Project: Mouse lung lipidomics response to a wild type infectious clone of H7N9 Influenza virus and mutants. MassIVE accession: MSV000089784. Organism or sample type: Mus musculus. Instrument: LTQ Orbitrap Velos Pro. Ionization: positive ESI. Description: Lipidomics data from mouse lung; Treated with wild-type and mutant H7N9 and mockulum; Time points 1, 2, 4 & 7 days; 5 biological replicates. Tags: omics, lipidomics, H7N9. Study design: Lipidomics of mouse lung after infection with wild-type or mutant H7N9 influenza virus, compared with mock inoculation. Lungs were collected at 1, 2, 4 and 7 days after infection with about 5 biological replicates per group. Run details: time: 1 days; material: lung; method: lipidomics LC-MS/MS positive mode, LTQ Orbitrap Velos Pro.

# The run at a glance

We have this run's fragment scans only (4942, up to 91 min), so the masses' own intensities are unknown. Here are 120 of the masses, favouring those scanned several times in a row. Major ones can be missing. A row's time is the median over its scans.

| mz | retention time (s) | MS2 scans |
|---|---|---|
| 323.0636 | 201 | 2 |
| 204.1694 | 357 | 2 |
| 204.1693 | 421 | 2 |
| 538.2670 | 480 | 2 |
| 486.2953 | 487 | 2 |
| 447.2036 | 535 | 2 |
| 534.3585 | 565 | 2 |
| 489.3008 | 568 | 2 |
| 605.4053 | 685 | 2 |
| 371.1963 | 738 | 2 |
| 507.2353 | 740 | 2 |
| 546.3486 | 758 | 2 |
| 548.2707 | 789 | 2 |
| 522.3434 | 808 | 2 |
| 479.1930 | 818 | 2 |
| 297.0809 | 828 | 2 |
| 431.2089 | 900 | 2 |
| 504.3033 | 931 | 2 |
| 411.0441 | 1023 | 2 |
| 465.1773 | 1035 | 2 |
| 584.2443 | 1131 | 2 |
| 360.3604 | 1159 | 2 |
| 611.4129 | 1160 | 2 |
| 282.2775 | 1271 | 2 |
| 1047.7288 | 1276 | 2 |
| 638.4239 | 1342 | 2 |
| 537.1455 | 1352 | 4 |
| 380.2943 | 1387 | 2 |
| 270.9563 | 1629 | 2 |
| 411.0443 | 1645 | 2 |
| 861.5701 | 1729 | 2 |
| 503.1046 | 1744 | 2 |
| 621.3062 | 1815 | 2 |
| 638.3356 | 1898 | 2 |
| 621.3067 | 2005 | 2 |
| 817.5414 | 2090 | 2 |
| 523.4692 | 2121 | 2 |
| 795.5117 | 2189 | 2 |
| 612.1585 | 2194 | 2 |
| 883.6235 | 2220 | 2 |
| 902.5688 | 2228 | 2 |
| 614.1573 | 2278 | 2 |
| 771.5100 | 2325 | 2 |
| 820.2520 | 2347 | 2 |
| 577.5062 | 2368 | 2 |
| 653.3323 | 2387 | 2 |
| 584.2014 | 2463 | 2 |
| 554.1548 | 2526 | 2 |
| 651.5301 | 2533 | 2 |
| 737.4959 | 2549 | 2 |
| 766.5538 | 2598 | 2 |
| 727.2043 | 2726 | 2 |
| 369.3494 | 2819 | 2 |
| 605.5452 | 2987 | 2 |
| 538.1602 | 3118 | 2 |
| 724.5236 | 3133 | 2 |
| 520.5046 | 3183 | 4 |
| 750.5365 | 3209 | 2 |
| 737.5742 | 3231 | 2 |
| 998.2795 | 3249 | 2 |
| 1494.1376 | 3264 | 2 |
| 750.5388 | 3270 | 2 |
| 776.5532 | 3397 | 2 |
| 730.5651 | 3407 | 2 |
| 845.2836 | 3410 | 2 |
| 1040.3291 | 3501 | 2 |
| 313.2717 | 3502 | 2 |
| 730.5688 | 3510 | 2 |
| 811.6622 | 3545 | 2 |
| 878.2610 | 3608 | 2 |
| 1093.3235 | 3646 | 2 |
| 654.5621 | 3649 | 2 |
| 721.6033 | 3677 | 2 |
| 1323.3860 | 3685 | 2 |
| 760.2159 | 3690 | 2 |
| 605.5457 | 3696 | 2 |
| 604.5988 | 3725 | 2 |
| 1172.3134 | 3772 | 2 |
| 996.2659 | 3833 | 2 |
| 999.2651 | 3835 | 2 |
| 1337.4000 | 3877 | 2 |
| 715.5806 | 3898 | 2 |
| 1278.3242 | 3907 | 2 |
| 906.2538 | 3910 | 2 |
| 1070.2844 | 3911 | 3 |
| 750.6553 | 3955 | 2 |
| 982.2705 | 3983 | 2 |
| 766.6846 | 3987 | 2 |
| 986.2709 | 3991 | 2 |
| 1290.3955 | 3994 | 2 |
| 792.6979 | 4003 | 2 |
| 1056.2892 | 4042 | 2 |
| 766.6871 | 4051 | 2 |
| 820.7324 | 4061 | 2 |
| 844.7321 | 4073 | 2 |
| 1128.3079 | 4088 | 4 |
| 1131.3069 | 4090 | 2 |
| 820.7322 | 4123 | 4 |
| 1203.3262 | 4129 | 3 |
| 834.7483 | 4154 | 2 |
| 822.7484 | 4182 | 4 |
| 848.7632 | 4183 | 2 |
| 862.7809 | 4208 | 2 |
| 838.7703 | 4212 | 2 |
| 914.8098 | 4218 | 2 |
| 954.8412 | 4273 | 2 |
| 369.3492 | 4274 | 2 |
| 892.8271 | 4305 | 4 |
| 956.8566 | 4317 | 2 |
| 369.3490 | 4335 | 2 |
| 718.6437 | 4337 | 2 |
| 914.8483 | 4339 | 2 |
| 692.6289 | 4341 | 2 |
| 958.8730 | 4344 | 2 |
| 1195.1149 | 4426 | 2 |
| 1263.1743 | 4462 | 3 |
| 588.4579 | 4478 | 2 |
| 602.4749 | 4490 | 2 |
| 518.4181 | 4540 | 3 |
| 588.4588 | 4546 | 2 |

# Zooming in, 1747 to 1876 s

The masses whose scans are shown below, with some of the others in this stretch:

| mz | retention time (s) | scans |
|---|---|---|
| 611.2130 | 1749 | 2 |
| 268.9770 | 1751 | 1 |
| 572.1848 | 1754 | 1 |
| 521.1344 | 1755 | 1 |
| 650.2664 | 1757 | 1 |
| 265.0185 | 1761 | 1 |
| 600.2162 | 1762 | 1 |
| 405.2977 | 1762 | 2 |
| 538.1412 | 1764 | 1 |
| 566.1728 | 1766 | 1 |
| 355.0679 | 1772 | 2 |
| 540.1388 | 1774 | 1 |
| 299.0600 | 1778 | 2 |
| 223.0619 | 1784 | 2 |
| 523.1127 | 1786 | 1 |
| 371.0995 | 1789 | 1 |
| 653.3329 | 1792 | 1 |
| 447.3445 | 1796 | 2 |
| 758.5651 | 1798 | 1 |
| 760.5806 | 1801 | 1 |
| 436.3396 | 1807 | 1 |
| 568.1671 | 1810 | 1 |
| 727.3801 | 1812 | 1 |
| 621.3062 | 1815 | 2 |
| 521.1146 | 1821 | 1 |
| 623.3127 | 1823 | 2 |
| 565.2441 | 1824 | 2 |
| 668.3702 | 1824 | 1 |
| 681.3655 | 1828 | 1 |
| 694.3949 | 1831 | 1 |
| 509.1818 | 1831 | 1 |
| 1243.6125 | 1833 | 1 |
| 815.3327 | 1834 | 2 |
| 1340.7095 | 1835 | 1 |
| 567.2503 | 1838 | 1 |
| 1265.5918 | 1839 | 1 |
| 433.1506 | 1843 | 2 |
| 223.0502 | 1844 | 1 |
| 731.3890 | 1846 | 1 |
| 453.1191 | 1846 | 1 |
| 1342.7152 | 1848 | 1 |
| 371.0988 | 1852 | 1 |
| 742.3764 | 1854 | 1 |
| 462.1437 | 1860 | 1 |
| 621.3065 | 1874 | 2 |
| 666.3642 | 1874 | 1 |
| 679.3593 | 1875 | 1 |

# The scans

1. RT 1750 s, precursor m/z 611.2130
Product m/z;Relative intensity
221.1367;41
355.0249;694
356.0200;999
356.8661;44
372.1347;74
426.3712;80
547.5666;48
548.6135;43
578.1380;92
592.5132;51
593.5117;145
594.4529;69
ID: Likely siloxane background ion. A better scan would help confirm this. Confidence 0.93.

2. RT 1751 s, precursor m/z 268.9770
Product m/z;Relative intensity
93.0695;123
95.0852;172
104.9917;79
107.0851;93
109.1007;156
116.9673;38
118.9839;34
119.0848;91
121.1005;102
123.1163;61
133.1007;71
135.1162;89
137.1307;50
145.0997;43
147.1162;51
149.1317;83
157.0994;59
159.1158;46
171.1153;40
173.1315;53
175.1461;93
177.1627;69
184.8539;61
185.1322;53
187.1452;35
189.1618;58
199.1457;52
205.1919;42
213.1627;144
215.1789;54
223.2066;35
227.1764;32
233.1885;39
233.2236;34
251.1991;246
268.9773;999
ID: No confident match or formula.

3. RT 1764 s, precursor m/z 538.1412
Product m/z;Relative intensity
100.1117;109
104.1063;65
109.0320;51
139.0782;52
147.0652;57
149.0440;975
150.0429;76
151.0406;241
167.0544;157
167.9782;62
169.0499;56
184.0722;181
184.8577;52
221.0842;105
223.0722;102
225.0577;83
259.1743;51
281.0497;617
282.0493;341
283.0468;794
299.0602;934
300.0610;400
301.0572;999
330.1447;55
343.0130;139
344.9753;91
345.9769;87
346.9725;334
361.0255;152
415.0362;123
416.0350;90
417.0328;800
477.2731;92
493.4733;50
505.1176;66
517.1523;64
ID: Small ions: 104.1063 C5H14NO+, 100.1117 C6H14N+.

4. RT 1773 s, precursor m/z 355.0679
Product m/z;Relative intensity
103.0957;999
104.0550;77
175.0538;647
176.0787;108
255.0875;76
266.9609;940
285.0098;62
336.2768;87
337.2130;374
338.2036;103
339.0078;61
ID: Likely siloxane background ion. A better scan would help confirm this. Confidence 0.93.

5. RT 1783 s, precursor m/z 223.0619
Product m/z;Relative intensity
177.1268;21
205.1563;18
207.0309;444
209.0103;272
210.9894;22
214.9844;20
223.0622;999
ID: Likely siloxane background ion. Confidence 0.95.

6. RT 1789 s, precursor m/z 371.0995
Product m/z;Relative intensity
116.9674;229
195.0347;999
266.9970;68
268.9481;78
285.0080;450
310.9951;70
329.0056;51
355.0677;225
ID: Likely siloxane background ion. Confidence 0.95.

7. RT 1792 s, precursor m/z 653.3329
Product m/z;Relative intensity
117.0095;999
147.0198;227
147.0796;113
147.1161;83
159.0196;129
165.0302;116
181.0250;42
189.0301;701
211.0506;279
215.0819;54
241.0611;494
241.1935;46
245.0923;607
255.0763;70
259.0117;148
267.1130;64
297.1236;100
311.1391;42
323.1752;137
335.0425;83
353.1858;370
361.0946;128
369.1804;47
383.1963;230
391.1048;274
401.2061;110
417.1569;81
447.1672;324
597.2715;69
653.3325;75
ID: Ion formula probably C34H55O8P2+. Confidence 0.50.
Assigned peaks:
653.3325 = precursor
597.2715 = C30H47O8P2+
447.1672 = C20H33O7P2+
417.1569 = C19H31O6P2+
391.1048 = C16H25O7P2+
383.1963 = C20H32O5P+
369.1804 = C19H30O5P+
361.0946 = C15H23O6P2+
353.1858 = C19H30O4P+
335.0425 = C12H17O7P2+
323.1752 = C18H28O3P+
311.1391 = C16H24O4P+
297.1236 = C15H22O4P+
267.1130 = C14H20O3P+
259.0117 = C6H13O7P2+
255.0763 = C12H16O4P+
245.0923 = C11H18O4P+
241.1935 = C18H25+
241.0611 = C11H14O4P+
215.0819 = C10H16O3P+
211.0506 = C10H12O3P+
189.0301 = C7H10O4P+
181.0250 = C5H10O5P+
165.0302 = C5H10O4P+
159.0196 = C6H8O3P+
147.1161 = C11H15+
147.0796 = C10H11O+
147.0198 = C5H8O3P+

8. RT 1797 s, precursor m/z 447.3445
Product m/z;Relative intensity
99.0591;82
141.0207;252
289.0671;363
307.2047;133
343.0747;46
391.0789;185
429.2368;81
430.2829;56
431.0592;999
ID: Ion formula probably C28H47O4+. This ion alone may not settle the call. Much of the strong signal is not assigned to this ion.

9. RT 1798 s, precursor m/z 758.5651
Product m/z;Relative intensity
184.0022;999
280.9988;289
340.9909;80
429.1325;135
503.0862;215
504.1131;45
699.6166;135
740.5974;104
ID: Probably PC 34:2, C42H80NO8P, as [M+H]+. Confidence 0.89.

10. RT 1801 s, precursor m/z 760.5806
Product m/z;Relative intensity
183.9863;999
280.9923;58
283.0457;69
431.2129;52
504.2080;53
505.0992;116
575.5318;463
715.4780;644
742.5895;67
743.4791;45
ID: Ion formula probably C42H83NO8P+.

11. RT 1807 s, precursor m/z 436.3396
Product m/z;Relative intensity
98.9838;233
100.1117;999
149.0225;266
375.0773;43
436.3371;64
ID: Formula candidates: C26H46NO4+, score 0.68. If right, neutral C26H45NO4, [M+H]+. Under C26H46NO4+: assigned ions: 149.0225 C8H5O3+, 100.1117 C6H14N+.

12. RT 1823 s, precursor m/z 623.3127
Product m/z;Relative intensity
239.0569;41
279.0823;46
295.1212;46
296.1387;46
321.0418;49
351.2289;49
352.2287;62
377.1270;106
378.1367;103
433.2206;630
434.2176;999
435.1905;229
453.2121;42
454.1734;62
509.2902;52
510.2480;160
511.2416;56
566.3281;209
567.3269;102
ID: Ion formula probably C33H51O7P2+. The selected precursor is its M+2 isotope peak.

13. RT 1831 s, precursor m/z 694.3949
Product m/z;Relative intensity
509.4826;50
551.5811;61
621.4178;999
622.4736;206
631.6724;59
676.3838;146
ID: Formula candidates: C37H60NO9S+, score 0.19. Losses from the precursor: H2O to 676.3838.

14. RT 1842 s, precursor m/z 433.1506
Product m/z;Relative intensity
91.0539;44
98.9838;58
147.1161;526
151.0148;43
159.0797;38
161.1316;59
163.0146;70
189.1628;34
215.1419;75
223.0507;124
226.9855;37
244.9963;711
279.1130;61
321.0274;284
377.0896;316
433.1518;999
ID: Formula candidates: C19H31O7P2+, score 0.24. Losses from the precursor: C4H8 to 377.0896. Small ions: 161.1316 C12H17+, 147.1161 C11H15+, 91.0539 C7H7+.

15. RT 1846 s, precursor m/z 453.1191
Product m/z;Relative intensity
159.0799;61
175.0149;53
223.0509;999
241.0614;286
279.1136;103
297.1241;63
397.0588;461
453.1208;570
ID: Formula candidates: C21H27O7P2+, score 0.35. Losses from the precursor: C4H8 to 397.0588.

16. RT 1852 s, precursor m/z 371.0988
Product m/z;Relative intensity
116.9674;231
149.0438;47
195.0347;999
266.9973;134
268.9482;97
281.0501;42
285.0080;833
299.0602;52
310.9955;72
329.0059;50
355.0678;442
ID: Likely siloxane background ion. Confidence 0.95.

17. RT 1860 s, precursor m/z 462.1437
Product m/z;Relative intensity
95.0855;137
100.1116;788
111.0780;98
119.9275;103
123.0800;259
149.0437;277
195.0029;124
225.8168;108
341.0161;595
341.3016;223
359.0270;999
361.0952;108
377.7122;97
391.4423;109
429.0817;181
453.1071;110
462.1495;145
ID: Likely siloxane background ion. Confidence 0.95.

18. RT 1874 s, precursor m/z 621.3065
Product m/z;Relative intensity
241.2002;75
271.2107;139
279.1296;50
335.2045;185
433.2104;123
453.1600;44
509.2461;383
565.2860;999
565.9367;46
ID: Composition C33H51O7P2+; not identified further. A better scan would help confirm this.

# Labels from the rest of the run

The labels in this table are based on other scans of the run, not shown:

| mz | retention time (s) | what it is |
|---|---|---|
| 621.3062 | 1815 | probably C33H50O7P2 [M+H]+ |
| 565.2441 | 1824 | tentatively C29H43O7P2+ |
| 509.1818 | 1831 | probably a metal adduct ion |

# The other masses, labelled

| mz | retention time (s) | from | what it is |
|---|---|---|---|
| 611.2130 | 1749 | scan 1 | probably a siloxane background ion |
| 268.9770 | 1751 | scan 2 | unknown |
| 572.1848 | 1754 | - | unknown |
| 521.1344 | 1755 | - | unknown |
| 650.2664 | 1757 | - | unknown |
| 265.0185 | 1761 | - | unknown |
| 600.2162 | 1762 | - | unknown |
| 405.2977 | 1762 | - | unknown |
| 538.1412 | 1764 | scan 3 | unknown |
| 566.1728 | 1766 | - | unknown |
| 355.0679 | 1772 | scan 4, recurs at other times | probably a siloxane background ion (perhaps background, or a peak's tail) |
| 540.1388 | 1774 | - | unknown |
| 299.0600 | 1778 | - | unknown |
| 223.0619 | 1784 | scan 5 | probably a siloxane background ion |
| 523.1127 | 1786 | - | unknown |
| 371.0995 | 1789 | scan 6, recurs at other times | probably a siloxane background ion (perhaps background, or a peak's tail) |
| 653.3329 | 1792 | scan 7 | tentatively C34H55O8P2+ |
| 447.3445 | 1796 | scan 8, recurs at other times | tentatively C28H47O4+ (the spectrum may be mixed) (perhaps background, or a peak's tail) |
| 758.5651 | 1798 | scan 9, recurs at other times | likely PC 34:2, C42H80NO8P [M+H]+ (perhaps background, or a peak's tail) |
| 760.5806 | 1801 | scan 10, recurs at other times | tentatively C42H83NO8P+ (perhaps background, or a peak's tail) |
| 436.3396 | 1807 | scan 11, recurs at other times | unknown (perhaps background, or a peak's tail) |
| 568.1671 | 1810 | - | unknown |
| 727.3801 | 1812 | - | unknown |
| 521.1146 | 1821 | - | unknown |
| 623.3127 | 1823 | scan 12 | perhaps an isotope peak of C33H51O7P2+ |
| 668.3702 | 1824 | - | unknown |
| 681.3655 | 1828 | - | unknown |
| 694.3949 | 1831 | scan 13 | unknown |
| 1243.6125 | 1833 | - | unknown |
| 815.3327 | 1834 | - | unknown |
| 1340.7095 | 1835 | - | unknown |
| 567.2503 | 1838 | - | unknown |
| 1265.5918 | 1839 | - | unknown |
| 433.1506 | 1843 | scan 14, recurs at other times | unknown (perhaps background, or a peak's tail) |
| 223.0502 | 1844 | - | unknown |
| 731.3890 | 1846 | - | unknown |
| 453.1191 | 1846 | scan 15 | unknown |
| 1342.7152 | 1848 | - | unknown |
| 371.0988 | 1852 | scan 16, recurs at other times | probably a siloxane background ion (perhaps background, or a peak's tail) |
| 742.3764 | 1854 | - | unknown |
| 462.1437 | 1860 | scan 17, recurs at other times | probably a siloxane background ion (perhaps background, or a peak's tail) |
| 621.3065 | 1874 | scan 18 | probably C33H51O7P2+ |
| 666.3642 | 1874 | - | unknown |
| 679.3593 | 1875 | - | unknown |